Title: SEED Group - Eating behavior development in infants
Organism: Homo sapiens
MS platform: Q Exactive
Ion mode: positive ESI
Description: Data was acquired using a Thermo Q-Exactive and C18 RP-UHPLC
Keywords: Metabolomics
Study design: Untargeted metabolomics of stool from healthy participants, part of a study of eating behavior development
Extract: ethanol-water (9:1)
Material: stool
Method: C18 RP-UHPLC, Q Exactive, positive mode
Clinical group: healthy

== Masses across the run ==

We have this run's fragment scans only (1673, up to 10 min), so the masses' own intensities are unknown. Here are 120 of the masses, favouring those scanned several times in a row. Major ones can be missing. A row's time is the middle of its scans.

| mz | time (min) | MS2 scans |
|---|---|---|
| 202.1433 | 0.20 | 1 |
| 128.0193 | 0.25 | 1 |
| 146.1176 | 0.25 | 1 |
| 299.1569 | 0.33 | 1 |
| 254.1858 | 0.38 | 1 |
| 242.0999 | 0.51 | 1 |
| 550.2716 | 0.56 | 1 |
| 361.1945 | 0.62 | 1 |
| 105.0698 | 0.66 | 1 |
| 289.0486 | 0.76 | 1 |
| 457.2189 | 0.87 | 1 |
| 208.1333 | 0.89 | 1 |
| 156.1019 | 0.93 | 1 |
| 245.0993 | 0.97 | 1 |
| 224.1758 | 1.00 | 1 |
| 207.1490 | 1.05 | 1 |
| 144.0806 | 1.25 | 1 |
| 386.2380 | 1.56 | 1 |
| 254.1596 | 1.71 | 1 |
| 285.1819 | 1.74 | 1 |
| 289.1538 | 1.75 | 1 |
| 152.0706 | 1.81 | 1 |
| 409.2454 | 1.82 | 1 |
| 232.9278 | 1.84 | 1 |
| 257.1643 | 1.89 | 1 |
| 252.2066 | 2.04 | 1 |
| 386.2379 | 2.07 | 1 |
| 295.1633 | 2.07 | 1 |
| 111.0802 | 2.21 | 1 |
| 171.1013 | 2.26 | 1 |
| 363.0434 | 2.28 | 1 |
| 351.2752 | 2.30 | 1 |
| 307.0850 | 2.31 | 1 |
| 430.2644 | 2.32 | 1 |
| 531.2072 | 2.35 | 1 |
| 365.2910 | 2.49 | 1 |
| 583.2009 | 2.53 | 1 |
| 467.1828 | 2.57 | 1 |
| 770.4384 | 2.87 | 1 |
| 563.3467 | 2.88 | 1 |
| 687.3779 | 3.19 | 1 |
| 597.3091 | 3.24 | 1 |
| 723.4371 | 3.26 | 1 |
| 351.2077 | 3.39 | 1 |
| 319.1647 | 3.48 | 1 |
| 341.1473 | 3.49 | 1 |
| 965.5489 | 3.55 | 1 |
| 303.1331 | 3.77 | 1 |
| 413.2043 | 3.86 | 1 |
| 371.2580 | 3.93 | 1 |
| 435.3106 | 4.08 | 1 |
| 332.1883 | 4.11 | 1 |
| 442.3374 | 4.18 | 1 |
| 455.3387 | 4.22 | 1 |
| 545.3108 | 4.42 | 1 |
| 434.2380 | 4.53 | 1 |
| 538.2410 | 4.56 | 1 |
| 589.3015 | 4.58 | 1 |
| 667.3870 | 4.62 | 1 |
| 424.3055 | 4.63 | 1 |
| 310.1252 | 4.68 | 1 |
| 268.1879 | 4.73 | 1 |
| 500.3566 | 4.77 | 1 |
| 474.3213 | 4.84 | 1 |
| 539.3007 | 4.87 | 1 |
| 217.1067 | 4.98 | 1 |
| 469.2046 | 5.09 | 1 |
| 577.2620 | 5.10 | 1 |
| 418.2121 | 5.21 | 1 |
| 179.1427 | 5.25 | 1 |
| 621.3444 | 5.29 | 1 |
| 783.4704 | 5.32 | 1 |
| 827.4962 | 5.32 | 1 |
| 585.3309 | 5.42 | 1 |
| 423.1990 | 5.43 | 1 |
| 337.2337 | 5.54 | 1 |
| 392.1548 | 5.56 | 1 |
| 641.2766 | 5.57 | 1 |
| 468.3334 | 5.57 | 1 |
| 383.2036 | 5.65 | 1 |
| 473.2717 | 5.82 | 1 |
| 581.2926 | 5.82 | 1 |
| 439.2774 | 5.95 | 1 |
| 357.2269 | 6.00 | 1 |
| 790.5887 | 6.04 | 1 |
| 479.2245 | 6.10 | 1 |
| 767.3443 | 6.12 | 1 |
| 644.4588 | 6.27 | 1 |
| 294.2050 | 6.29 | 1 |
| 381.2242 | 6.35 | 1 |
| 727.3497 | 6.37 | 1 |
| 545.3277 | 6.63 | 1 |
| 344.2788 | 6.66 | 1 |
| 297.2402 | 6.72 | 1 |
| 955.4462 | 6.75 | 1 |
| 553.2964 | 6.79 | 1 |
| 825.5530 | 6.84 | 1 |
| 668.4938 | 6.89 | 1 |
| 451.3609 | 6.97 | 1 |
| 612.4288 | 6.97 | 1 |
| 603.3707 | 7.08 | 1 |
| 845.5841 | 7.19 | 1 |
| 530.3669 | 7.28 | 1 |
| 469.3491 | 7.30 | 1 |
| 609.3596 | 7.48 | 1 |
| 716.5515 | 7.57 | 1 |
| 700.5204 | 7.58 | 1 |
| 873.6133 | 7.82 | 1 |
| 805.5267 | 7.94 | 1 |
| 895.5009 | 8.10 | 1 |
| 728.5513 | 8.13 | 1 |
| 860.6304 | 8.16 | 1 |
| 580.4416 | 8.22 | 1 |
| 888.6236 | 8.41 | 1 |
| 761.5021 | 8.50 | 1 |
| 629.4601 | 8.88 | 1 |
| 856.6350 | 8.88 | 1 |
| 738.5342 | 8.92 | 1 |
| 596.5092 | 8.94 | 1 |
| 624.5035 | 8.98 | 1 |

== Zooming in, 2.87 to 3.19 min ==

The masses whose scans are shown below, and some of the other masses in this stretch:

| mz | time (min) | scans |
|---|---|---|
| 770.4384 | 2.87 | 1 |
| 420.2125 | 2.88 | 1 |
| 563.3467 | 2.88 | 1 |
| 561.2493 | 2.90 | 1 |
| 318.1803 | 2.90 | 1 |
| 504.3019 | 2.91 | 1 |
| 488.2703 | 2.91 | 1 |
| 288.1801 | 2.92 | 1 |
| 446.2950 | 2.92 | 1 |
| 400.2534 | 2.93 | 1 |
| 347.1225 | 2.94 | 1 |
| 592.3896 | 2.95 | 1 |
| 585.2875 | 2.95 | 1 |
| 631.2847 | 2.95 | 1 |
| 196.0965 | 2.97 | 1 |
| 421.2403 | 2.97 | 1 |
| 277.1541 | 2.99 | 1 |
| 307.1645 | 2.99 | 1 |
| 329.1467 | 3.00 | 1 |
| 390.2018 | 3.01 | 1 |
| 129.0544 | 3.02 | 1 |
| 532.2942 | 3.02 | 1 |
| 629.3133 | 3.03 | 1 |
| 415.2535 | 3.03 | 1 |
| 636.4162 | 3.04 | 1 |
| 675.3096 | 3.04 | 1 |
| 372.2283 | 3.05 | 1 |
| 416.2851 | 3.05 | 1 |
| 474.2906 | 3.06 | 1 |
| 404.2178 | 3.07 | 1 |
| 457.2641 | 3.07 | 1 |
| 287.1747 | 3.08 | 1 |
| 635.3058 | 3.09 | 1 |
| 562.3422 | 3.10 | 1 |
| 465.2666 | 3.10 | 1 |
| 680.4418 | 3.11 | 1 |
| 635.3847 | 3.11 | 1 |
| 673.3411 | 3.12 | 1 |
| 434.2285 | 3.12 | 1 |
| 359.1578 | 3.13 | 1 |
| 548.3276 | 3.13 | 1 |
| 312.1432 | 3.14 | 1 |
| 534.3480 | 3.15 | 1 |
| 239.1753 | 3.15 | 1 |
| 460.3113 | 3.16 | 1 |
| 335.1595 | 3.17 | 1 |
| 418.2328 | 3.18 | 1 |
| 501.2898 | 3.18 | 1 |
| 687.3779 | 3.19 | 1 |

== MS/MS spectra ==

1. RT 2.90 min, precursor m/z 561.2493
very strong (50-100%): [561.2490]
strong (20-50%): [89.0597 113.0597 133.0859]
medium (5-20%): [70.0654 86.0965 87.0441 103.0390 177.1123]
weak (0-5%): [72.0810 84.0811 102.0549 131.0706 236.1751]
Fragments with one fitting formula: 131.0706 C6H11O3+, 113.0597 C6H9O2+, 103.0390 C4H7O3+, 102.0549 C4H8NO2+, 89.0597 C4H9O2+, 87.0441 C4H7O2+, 86.0965 C5H12N+, 84.0811 C5H10N+, 72.0810 C4H10N+, 70.0654 C4H8N+. Candidate ion formulas, none certain: C21H41N2O15+ 0.37.

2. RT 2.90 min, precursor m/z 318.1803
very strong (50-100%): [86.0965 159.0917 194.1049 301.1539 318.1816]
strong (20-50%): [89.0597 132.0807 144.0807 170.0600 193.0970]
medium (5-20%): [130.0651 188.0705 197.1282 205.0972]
Best ion formula, uncertain: C17H24N3O3+. (p = 0.82).
Peaks:
  86.0965 C5H12N+
  130.0651 C9H8N+
  132.0807 C9H10N+
  144.0807 C10H10N+
  159.0917 C10H11N2+
  170.0600 C11H8NO+
  188.0705 C11H10NO2+
  193.0970 C10H13N2O2+
  194.1049 C10H14N2O2+•
  197.1282 C10H17N2O2+
  205.0972 C11H13N2O2+
  301.1539 C17H21N2O3+ loss of NH3
  318.1816 C17H24N3O3+ precursor

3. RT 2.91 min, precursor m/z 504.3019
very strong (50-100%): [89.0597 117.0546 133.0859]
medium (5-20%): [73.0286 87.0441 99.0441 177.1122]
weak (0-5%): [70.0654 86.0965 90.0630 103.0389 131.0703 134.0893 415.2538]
C21H46NO12+; most likely C21H42O12 as [M+NH4]+. No structure assigned. (p = 0.95). Likely class: Carboxylic acids and derivatives.
Possible structures for C21H42O12 [M+NH4]+ (probability):
  O=C(O)CCOCCOCCOCCOCCOCCOCCOCCOCCOCCO 0.14
  COC(=O)COCCOCCOCCOCCOCCOCCOCCOCCOCCO 0.07
  not listed 0.79
Peaks:
  73.0286 C3H5O2+
  87.0441 C4H7O2+
  89.0597 C4H9O2+
  99.0441 C5H7O2+
  117.0546 C5H9O3+
  177.1122 C8H17O4+
  415.2538 C18H39O10+ loss of C3H7NO2

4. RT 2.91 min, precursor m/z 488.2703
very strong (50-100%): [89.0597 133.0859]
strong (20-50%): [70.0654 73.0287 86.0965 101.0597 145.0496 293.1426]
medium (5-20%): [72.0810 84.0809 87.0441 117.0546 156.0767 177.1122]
Composition C20H42NO12+; not identified further. (p = 0.91). Likely class: Carboxylic acids and derivatives. A better scan would help confirm this.
Peaks:
  73.0287 C3H5O2+
  87.0441 C4H7O2+
  89.0597 C4H9O2+
  101.0597 C5H9O2+
  117.0546 C5H9O3+
  145.0496 C6H9O4+
  177.1122 C8H17O4+

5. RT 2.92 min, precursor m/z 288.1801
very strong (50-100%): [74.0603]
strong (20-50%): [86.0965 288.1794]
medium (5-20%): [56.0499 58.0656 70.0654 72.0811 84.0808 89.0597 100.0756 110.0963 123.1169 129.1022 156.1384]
C14H26NO5+; most likely C14H25NO5 as [M+H]+. No structure assigned. (p = 0.93).
Possible structures for C14H25NO5 [M+H]+ (probability):
  COC(=O)CCC(=O)OC1CC(C)(C)N(O)C(C)(C)C1 0.16
  CC1(C)CC(OC(=O)CCCC(=O)O)CC(C)(C)N1O (in silico) 0.11
  CC(CC(=O)O)C(=O)OC1CC(C)(C)N(O)C(C)(C)C1 0.04
  not listed 0.69
Peaks:
  56.0499 C3H6N+
  58.0656 C3H8N+
  70.0654 C4H8N+
  72.0811 C4H10N+
  74.0603 C3H8NO+
  84.0808 C5H10N+
  86.0965 C5H12N+
  89.0597 C4H9O2+
  100.0756 C5H10NO+
  110.0963 C7H12N+
  123.1169 C9H15+
  156.1384 C9H18NO+
  288.1794 C14H26NO5+ precursor

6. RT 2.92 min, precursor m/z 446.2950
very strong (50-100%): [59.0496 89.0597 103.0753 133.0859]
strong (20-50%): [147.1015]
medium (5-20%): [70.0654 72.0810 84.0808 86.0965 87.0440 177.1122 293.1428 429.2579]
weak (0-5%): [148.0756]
Likely nonaethylene glycol monomethyl ether, COCCOCCOCCOCCOCCOCCOCCOCCOCCO (C19H40O10, [M+NH4]+). (p = 0.73). Likely class: Organooxygen compounds.
Possible structures for C19H40O10 [M+NH4]+ (probability):
  nonaethylene glycol monomethyl ether, COCCOCCOCCOCCOCCOCCOCCOCCOCCO 0.73
  not listed 0.27
Peaks:
  59.0496 C3H7O+
  87.0440 C4H7O2+
  89.0597 C4H9O2+
  103.0753 C5H11O2+
  147.1015 C7H15O3+
  177.1122 C8H17O4+

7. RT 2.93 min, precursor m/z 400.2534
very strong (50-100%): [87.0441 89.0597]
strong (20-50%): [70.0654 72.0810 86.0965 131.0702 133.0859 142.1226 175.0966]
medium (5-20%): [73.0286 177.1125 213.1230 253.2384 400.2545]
Best ion formula, uncertain: C17H38NO9+. (p = 0.59).
Peaks:
  73.0286 C3H5O2+
  87.0441 C4H7O2+
  89.0597 C4H9O2+
  131.0702 C6H11O3+
  175.0966 C8H15O4+
  177.1125 C8H17O4+
  400.2545 C17H38NO9+ precursor

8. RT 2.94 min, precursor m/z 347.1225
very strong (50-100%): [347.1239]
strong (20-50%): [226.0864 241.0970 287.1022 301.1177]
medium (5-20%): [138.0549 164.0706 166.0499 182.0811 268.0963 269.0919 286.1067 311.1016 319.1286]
C17H19N2O6+; most likely C17H18N2O6 as [M+H]+. No structure assigned. (p = 0.81).
Peaks:
  138.0549 C7H8NO2+
  164.0706 C9H10NO2+
  166.0499 C8H8NO3+
  182.0811 C9H12NO3+
  226.0864 C14H12NO2+
  241.0970 C14H13N2O2+
  268.0963 C16H14NO3+ loss of CH5NO3
  269.0919 C15H13N2O3+ loss of C2H6O3
  286.1067 C16H16NO4+ loss of CH3NO2
  287.1022 C15H15N2O4+ loss of C2H4O2
  301.1177 C16H17N2O4+ loss of CH2O2
  311.1016 C17H15N2O4+ loss of 2 H2O
  319.1286 C16H19N2O5+ loss of CO
  347.1239 C17H19N2O6+ precursor

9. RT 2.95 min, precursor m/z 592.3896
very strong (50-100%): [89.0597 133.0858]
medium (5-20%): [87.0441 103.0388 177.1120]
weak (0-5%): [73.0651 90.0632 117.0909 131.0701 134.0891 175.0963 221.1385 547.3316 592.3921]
C26H58NO13+; most likely C26H54O13 as [M+NH4]+. No structure assigned. (p = 0.77).
Possible structures for C26H54O13 [M+NH4]+ (probability):
  CCOCCOCCOCCOCCOCCOCCOCCOCCOCCOCCOCCOCCO 0.43
  OCCOCCOCCOCCOCCOCCCCOCCOCCOCCOCCOCCOCCO 0.05
  not listed 0.52
Peaks:
  87.0441 C4H7O2+
  89.0597 C4H9O2+
  103.0388 C4H7O3+
  177.1120 C8H17O4+
  592.3921 C26H58NO13+ precursor

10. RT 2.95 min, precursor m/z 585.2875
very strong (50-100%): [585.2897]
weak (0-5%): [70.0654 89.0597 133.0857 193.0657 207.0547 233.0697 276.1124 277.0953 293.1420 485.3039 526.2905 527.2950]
Fragments with one fitting formula: 89.0597 C4H9O2+, 70.0654 C4H8N+.

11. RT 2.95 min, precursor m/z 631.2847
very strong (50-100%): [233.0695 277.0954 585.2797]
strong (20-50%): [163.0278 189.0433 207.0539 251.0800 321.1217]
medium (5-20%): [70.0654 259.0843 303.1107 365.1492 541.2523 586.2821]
Mass differences fit CH2O2 to 585.2797. Fragments with one fitting formula: 70.0654 C4H8N+.

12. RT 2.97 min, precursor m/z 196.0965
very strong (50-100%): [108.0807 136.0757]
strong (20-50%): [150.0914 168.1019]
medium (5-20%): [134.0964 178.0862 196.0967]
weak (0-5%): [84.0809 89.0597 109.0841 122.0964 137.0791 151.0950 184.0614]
C10H14NO3+; most likely C10H13NO3 as [M+H]+. No structure assigned. (p = 0.90).
Possible structures for C10H13NO3 [M+H]+ (probability):
  3-(5-formyl-2,4-dimethyl-1H-pyrrol-3-yl)propanoic acid, Cc1[nH]c(C=O)c(C)c1CCC(=O)O 0.47
  3-(2-formyl-4,5-dimethyl-1H-pyrrol-3-yl)propanoic acid, Cc1[nH]c(C=O)c(CCC(=O)O)c1C 0.04
  3-(4-ethyl-5-formyl-1H-pyrrol-3-yl)propanoic acid, CCc1c(CCC(=O)O)c[nH]c1C=O 0.03
  3-(3-formyl-2,4-dimethylpyrrol-1-yl)propanoic acid, Cc1cn(CCC(=O)O)c(C)c1C=O 0.03
  not listed 0.43
Peaks:
  108.0807 C7H10N+ loss of C3H4O3
  134.0964 C9H12N+ loss of CH2O3
  136.0757 C8H10NO+ loss of C2H4O2
  150.0914 C9H12NO+ loss of CH2O2
  168.1019 C9H14NO2+ loss of CO
  178.0862 C10H12NO2+ loss of H2O
  196.0967 C10H14NO3+ precursor

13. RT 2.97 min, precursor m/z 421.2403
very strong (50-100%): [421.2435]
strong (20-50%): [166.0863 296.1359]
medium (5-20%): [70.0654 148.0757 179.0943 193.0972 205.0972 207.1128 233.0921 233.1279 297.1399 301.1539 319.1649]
Fragments with one fitting formula: 70.0654 C4H8N+.

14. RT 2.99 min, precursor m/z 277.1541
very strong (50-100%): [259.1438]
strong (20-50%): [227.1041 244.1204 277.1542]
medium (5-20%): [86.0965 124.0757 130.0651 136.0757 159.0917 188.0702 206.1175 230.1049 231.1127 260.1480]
C15H21N2O3+; most likely C15H20N2O3 as [M+H]+. No structure assigned. (p = 0.81).
Peaks:
  86.0965 C5H12N+
  124.0757 C7H10NO+
  130.0651 C9H8N+
  136.0757 C8H10NO+
  159.0917 C10H11N2+
  188.0702 C11H10NO2+ loss of C4H11NO
  206.1175 C12H16NO2+ loss of C3H5NO
  230.1049 C13H14N2O2+•
  231.1127 C13H15N2O2+ loss of C2H6O
  244.1204 C14H16N2O2+•
  259.1438 C15H19N2O2+ loss of H2O
  277.1542 C15H21N2O3+ precursor

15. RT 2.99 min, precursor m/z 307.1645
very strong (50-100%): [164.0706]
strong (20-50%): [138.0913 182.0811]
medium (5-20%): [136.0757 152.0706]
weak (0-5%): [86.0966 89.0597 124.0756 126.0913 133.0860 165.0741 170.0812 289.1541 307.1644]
Composition C16H23N2O4+; not identified further. (p = 0.99).
Peaks:
  124.0756 C7H10NO+
  126.0913 C7H12NO+
  136.0757 C8H10NO+
  138.0913 C8H12NO+
  152.0706 C8H10NO2+
  164.0706 C9H10NO2+
  170.0812 C8H12NO3+
  182.0811 C9H12NO3+
  307.1644 C16H23N2O4+ precursor

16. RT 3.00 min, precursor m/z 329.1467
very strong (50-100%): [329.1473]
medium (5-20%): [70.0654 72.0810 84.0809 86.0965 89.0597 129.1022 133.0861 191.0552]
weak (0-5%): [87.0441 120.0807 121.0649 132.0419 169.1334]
Composition C16H22N2NaO4+; not identified further. Another ion of the same compound would help confirm this. (p = 0.97).
Peaks:
  70.0654 C4H8N+
  72.0810 C4H10N+
  84.0809 C5H10N+
  86.0965 C5H12N+
  87.0441 C4H7O2+
  120.0807 C8H10N+
  121.0649 C8H9O+
  129.1022 C6H13N2O+
  132.0419 C6H7NNaO+
  169.1334 C9H17N2O+
  191.0552 C8H10NNaO3+•
  329.1473 C16H22N2NaO4+ precursor

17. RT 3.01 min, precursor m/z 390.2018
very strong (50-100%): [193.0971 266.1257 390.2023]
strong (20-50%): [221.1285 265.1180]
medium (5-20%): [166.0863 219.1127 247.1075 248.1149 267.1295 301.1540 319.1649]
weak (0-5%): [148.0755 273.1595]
Best ion formula, uncertain: C20H28N3O5+. Another ion of the same compound would help confirm this. (p = 0.83).
Peaks:
  148.0755 C9H10NO+
  166.0863 C9H12NO2+
  193.0971 C10H13N2O2+
  219.1127 C12H15N2O2+
  221.1285 C12H17N2O2+
  247.1075 C13H15N2O3+
  265.1180 C13H17N2O4+
  266.1257 C13H18N2O4+•
  273.1595 C16H21N2O2+
  301.1540 C17H21N2O3+ loss of C3H7NO2
  319.1649 C17H23N2O4+ loss of C3H5NO
  390.2023 C20H28N3O5+ precursor

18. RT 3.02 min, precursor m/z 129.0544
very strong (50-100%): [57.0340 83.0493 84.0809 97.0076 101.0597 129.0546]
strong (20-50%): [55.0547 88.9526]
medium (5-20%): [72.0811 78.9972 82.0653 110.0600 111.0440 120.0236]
Mass differences fit H2O to 111.0440, CO to 101.0597, CH2O2 to 83.0493, C2H2O3 to 55.0547. Fragments with one fitting formula: 111.0440 C6H7O2+, 101.0597 C5H9O2+, 83.0493 C5H7O+, 57.0340 C3H5O+, 55.0547 C4H7+.

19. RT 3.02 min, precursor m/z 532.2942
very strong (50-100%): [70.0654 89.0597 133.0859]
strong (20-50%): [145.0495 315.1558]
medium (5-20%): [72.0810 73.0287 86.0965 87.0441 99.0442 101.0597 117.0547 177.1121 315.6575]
Composition C22H46NO13+; not identified further. (p = 0.95).
Peaks:
  73.0287 C3H5O2+
  87.0441 C4H7O2+
  89.0597 C4H9O2+
  99.0442 C5H7O2+
  101.0597 C5H9O2+
  117.0547 C5H9O3+
  145.0495 C6H9O4+
  177.1121 C8H17O4+

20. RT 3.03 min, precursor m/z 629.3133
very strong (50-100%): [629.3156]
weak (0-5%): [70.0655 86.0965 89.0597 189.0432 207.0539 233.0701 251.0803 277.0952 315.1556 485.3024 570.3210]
Fragments with one fitting formula: 89.0597 C4H9O2+, 86.0965 C5H12N+, 70.0655 C4H8N+.

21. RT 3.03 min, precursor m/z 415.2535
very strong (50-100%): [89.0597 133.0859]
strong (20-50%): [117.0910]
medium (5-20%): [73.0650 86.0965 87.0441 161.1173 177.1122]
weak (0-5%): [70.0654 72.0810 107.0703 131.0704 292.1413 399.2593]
Nonaethylene glycol, OCCOCCOCCOCCOCCOCCOCCOCCOCCO or a close isomer (C18H38O10, [M+H]+). (p = 0.90).
Possible structures for C18H38O10 [M+H]+ (probability):
  Nonaethylene glycol, OCCOCCOCCOCCOCCOCCOCCOCCOCCO 0.44
  not listed 0.56
Peaks:
  73.0650 C4H9O+
  87.0441 C4H7O2+
  89.0597 C4H9O2+
  117.0910 C6H13O2+
  161.1173 C8H17O3+
  177.1122 C8H17O4+

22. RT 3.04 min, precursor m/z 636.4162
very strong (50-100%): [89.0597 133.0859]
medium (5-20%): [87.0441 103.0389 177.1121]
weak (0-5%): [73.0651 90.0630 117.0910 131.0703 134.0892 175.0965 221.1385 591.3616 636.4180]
C28H62NO14+; most likely C28H58O14 as [M+NH4]+. No structure assigned. (p = 0.94).
Possible structures for C28H58O14 [M+NH4]+ (probability):
  CCOCCOCCOCCOCCOCCOCCOCCOCCOCCOCCOCCOCCOCCO 0.19
  OCCOCCOCCOCCOCCOCCOCCCCOCCOCCOCCOCCOCCOCCO (in silico) 0.13
  not listed 0.68
Peaks:
  87.0441 C4H7O2+
  89.0597 C4H9O2+
  103.0389 C4H7O3+
  131.0703 C6H11O3+
  177.1121 C8H17O4+
  636.4180 C28H62NO14+ precursor

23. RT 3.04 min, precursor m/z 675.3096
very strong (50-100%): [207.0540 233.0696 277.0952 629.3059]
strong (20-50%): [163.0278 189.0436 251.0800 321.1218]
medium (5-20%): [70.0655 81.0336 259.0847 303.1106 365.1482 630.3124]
Mass differences fit CH2O2 to 629.3059. Fragments with one fitting formula: 81.0336 C5H5O+, 70.0655 C4H8N+.

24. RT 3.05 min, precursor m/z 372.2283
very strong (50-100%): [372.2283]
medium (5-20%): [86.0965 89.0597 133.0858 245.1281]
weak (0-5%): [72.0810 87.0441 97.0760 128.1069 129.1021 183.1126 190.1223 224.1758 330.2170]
Mass differences fit C2H2O to 330.2170. Fragments with one fitting formula: 129.1021 C6H13N2O+, 128.1069 C7H14NO+, 97.0760 C5H9N2+, 89.0597 C4H9O2+, 87.0441 C4H7O2+, 86.0965 C5H12N+, 72.0810 C4H10N+.

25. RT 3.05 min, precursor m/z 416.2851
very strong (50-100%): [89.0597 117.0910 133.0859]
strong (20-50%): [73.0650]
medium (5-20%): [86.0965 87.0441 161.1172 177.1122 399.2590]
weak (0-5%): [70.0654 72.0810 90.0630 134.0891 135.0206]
Likely 3,6,9,12,15,18,21,24-octaoxahexacosan-1-ol, CCOCCOCCOCCOCCOCCOCCOCCOCCO (C18H38O9, [M+NH4]+). (p = 0.74). Likely class: Organooxygen compounds.
Possible structures for C18H38O9 [M+NH4]+ (probability):
  3,6,9,12,15,18,21,24-octaoxahexacosan-1-ol, CCOCCOCCOCCOCCOCCOCCOCCOCCO 0.74
  not listed 0.26
Peaks:
  73.0650 C4H9O+
  87.0441 C4H7O2+
  89.0597 C4H9O2+
  117.0910 C6H13O2+
  161.1172 C8H17O3+
  177.1122 C8H17O4+
  399.2590 C18H39O9+ loss of NH3

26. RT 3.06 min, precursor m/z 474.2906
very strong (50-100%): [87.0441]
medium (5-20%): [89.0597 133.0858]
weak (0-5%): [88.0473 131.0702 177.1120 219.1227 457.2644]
C20H44NO11+; most likely C20H40O11 as [M+NH4]+. No structure assigned. (p = 1.00). Likely class: Organooxygen compounds.
Possible structures for C20H40O11 [M+NH4]+ (probability):
  CC(=O)OCCOCCOCCOCCOCCOCCOCCOCCOCCO (in silico) 0.23
  not listed 0.77
Peaks:
  87.0441 C4H7O2+
  89.0597 C4H9O2+

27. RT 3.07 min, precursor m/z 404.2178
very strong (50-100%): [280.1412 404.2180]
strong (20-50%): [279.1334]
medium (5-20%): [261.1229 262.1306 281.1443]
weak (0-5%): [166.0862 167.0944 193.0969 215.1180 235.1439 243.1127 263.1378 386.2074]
Candidate ion formulas, none certain: C21H30N3O5+ 0.78. If right, neutral C21H29N3O5, [M+H]+. Under C21H30N3O5+: assigned ions: 279.1334 C14H19N2O4+, 261.1229 C14H17N2O3+, 243.1127 C14H15N2O2+, 193.0969 C10H13N2O2+.

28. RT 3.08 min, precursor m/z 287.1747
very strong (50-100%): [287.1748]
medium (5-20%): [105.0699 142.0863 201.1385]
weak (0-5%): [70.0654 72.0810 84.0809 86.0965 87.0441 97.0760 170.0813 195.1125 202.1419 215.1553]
Best ion formula, uncertain: C17H23N2O2+. Another ion of the same compound would help confirm this. (p = 0.72).
Peaks:
  70.0654 C4H8N+
  72.0810 C4H10N+
  84.0809 C5H10N+
  86.0965 C5H12N+
  87.0441 C4H7O2+
  97.0760 C5H9N2+
  105.0699 C8H9+
  142.0863 C7H12NO2+
  195.1125 C10H15N2O2+ loss of C7H8
  201.1385 C13H17N2+ loss of C4H6O2
  215.1553 C14H19N2+ loss of C3H4O2
  287.1748 C17H23N2O2+ precursor

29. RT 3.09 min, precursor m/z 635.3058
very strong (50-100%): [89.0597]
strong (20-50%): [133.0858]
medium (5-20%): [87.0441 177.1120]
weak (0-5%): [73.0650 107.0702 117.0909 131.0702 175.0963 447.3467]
Candidate ion formulas, none certain: C33H47O12+ 0.79. If right, neutral C33H46O12, [M+H]+. Under C33H47O12+: assigned ions: 177.1120 C8H17O4+, 89.0597 C4H9O2+, 87.0441 C4H7O2+.

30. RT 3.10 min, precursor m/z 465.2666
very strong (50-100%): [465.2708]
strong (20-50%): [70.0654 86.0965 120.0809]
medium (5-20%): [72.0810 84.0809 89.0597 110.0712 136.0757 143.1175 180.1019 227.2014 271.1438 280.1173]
Best ion formula, uncertain: C21H38N4NaO6+. Another ion of the same compound would help confirm this. (p = 0.64).
Peaks:
  70.0654 C4H8N+
  72.0810 C4H10N+
  84.0809 C5H10N+
  86.0965 C5H12N+
  110.0712 C5H8N3+
  120.0809 C8H10N+
  136.0757 C8H10NO+
  143.1175 C7H15N2O+
  180.1019 C10H14NO2+
  227.2014 C14H27O2+
  280.1173 C14H18NO5+
  465.2708 C21H38N4NaO6+ precursor

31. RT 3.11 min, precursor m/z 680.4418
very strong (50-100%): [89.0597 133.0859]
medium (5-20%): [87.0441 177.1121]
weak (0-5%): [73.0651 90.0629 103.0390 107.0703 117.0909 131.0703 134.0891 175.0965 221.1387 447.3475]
C30H66NO15+; most likely C30H62O15 as [M+NH4]+. No structure assigned. (p = 0.87).
Possible structures for C30H62O15 [M+NH4]+ (probability):
  CCOCCOCCOCCOCCOCCOCCOCCOCCOCCOCCOCCOCCOCCOCCO 0.43
  OCCOCCOCCOCCOCCOCCOCCCCOCCOCCOCCOCCOCCOCCOCCO 0.17
  not listed 0.40
Peaks:
  87.0441 C4H7O2+
  89.0597 C4H9O2+
  131.0703 C6H11O3+
  177.1121 C8H17O4+

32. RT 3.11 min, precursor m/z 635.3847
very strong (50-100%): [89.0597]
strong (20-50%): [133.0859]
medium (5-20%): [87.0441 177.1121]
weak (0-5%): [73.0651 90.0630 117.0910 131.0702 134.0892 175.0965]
Likely HO-PEG14-OH, OCCOCCOCCOCCOCCOCCOCCOCCOCCOCCOCCOCCOCCOCCO (C28H58O15, [M+H]+). (p = 0.83).
Possible structures for C28H58O15 [M+H]+ (probability):
  HO-PEG14-OH, OCCOCCOCCOCCOCCOCCOCCOCCOCCOCCOCCOCCOCCOCCO 0.83
  not listed 0.17
Peaks:
  87.0441 C4H7O2+
  89.0597 C4H9O2+
  177.1121 C8H17O4+

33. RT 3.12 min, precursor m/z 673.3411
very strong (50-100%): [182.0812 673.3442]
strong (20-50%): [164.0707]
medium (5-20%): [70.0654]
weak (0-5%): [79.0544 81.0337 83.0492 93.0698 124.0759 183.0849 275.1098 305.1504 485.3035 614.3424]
Appears at about the same time as scan 32, and the two masses fit one molecule, C28H58O15, as [M+H]+ there and [M+K]+ here. Without that clue: Fragments with one fitting formula: 81.0337 C5H5O+, 70.0654 C4H8N+.

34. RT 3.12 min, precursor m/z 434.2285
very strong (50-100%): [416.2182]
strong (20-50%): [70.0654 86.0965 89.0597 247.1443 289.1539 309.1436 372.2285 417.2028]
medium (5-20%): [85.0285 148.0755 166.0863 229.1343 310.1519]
C22H32N3O6+; most likely C22H31N3O6 as [M+H]+. No structure assigned. (p = 0.84).
Peaks:
  70.0654 C4H8N+
  85.0285 C4H5O2+
  86.0965 C5H12N+
  148.0755 C9H10NO+
  166.0863 C9H12NO2+
  229.1343 C14H17N2O+
  247.1443 C14H19N2O2+
  289.1539 C16H21N2O3+
  309.1436 C15H21N2O5+
  310.1519 C15H22N2O5+•
  372.2285 C21H30N3O3+ loss of CH2O3
  416.2182 C22H30N3O5+ loss of H2O
  417.2028 C22H29N2O6+ loss of NH3

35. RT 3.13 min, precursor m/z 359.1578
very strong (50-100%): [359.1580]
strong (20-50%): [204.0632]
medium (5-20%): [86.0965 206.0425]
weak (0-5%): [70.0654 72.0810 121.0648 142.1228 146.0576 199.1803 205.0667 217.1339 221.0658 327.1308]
C17H24N2NaO5+; most likely C17H24N2O5 as [M+Na]+. No structure assigned. (p = 0.75).
Peaks:
  70.0654 C4H8N+
  72.0810 C4H10N+
  86.0965 C5H12N+
  121.0648 C8H9O+
  142.1228 C8H16NO+
  146.0576 C7H9NNaO+
  204.0632 C9H11NNaO3+
  206.0425 C8H9NNaO4+
  217.1339 C13H17N2O+
  327.1308 C16H20N2NaO4+ loss of CH4O
  359.1580 C17H24N2NaO5+ precursor

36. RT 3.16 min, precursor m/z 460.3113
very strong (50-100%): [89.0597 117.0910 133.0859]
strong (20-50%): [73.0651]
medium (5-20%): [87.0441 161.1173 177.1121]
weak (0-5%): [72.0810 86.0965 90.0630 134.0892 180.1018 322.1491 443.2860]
Likely PEG-10EO, CCOCCOCCOCCOCCOCCOCCOCCOCCOCCO (C20H42O10, [M+NH4]+). (p = 0.74).
Possible structures for C20H42O10 [M+NH4]+ (probability):
  PEG-10EO, CCOCCOCCOCCOCCOCCOCCOCCOCCOCCO 0.74
  not listed 0.26
Peaks:
  73.0651 C4H9O+
  87.0441 C4H7O2+
  89.0597 C4H9O2+
  117.0910 C6H13O2+
  161.1173 C8H17O3+
  177.1121 C8H17O4+
  443.2860 C20H43O10+ loss of NH3

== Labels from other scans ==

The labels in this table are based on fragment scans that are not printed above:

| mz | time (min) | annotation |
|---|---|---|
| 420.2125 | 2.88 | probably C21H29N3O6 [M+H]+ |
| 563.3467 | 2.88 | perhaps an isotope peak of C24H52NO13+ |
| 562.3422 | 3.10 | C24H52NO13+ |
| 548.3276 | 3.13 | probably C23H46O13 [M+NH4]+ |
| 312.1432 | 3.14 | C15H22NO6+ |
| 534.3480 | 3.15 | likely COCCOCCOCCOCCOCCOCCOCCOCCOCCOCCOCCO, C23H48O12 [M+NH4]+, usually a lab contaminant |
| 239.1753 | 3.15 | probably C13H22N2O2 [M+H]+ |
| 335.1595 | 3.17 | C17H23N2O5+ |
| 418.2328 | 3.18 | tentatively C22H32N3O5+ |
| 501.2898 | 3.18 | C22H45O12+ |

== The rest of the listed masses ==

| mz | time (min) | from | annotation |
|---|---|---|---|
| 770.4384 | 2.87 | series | probably a PEG-type polymer or detergent, one of a series with steps of C2H4O |
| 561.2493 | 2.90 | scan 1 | unassigned |
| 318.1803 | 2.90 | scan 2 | tentatively C17H24N3O3+ |
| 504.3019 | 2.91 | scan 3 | probably C21H42O12 [M+NH4]+ |
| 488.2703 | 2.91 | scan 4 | probably C20H42NO12+ |
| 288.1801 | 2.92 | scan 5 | probably C14H25NO5 [M+H]+ |
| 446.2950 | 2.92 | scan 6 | likely nonaethylene glycol monomethyl ether, C19H40O10 [M+NH4]+, usually a lab contaminant |
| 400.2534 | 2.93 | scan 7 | tentatively C17H38NO9+ |
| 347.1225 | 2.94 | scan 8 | probably C17H18N2O6 [M+H]+ |
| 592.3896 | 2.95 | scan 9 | probably C26H54O13 [M+NH4]+, in a PEG-type series, so probably a contaminant |
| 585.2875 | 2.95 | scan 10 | unassigned |
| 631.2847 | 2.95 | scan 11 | unassigned |
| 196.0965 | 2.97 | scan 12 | probably C10H13NO3 [M+H]+ |
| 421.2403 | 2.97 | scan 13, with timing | probably [M+Na]+ of the molecule that gives 416.2851 (likely 3,6,9,12,15,18,21,24-octaoxahexacosan-1-ol), usually a lab contaminant |
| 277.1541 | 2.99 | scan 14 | probably C15H20N2O3 [M+H]+ |
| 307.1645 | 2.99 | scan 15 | C16H23N2O4+ |
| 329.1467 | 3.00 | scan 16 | probably C16H22N2NaO4+ |
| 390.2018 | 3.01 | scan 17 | tentatively C20H28N3O5+ |
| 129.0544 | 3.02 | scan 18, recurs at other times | unassigned (perhaps background, or a peak's tail) |
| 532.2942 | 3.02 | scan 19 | C22H46NO13+ |
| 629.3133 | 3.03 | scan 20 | unassigned |
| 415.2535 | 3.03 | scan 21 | Nonaethylene glycol or an isomer, C18H38O10 [M+H]+, usually a lab contaminant |
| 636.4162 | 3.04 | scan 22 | probably C28H58O14 [M+NH4]+, in a PEG-type series, so probably a contaminant |
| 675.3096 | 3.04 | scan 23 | unassigned |
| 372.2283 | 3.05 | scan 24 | unassigned |
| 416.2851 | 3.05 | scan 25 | likely 3,6,9,12,15,18,21,24-octaoxahexacosan-1-ol, C18H38O9 [M+NH4]+, usually a lab contaminant |
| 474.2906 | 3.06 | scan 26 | probably C20H40O11 [M+NH4]+ |
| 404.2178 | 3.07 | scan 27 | unassigned |
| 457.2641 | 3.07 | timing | probably [M+H]+ of the molecule that gives 474.2906 (C20H40O11) |
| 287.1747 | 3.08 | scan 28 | tentatively C17H23N2O2+ |
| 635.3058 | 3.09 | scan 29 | unassigned |
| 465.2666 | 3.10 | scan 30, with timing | tentatively C21H38N4NaO6+, though it may just be [M+Na]+ of the molecule that gives 460.3113 (likely PEG-10EO), usually a lab contaminant |
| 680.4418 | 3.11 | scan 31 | probably C30H62O15 [M+NH4]+, in a PEG-type series, so probably a contaminant |
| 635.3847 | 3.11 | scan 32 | likely HO-PEG14-OH, C28H58O15 [M+H]+, usually a lab contaminant |
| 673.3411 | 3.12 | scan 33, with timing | probably [M+K]+ of the molecule that gives 635.3847 (likely HO-PEG14-OH), usually a lab contaminant |
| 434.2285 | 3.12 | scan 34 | probably C22H31N3O6 [M+H]+ |
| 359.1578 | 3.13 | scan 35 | probably C17H24N2O5 [M+Na]+ |
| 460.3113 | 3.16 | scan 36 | likely PEG-10EO, C20H42O10 [M+NH4]+, usually a lab contaminant |
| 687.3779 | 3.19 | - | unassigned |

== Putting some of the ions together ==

- At 3.05 min, 2 masses probably come from one molecule, likely 3,6,9,12,15,18,21,24-octaoxahexacosan-1-ol (C18H38O9), usually a lab contaminant: 416.2851 [M+NH4]+ and 421.2403 [M+Na]+.
- At 3.06 min, 2 masses probably come from one molecule, C20H40O11: 474.2906 [M+NH4]+ and 457.2641 [M+H]+.
- At 3.11 min, 2 masses probably come from one molecule, likely HO-PEG14-OH (C28H58O15), usually a lab contaminant: 635.3847 [M+H]+ and 673.3411 [M+K]+.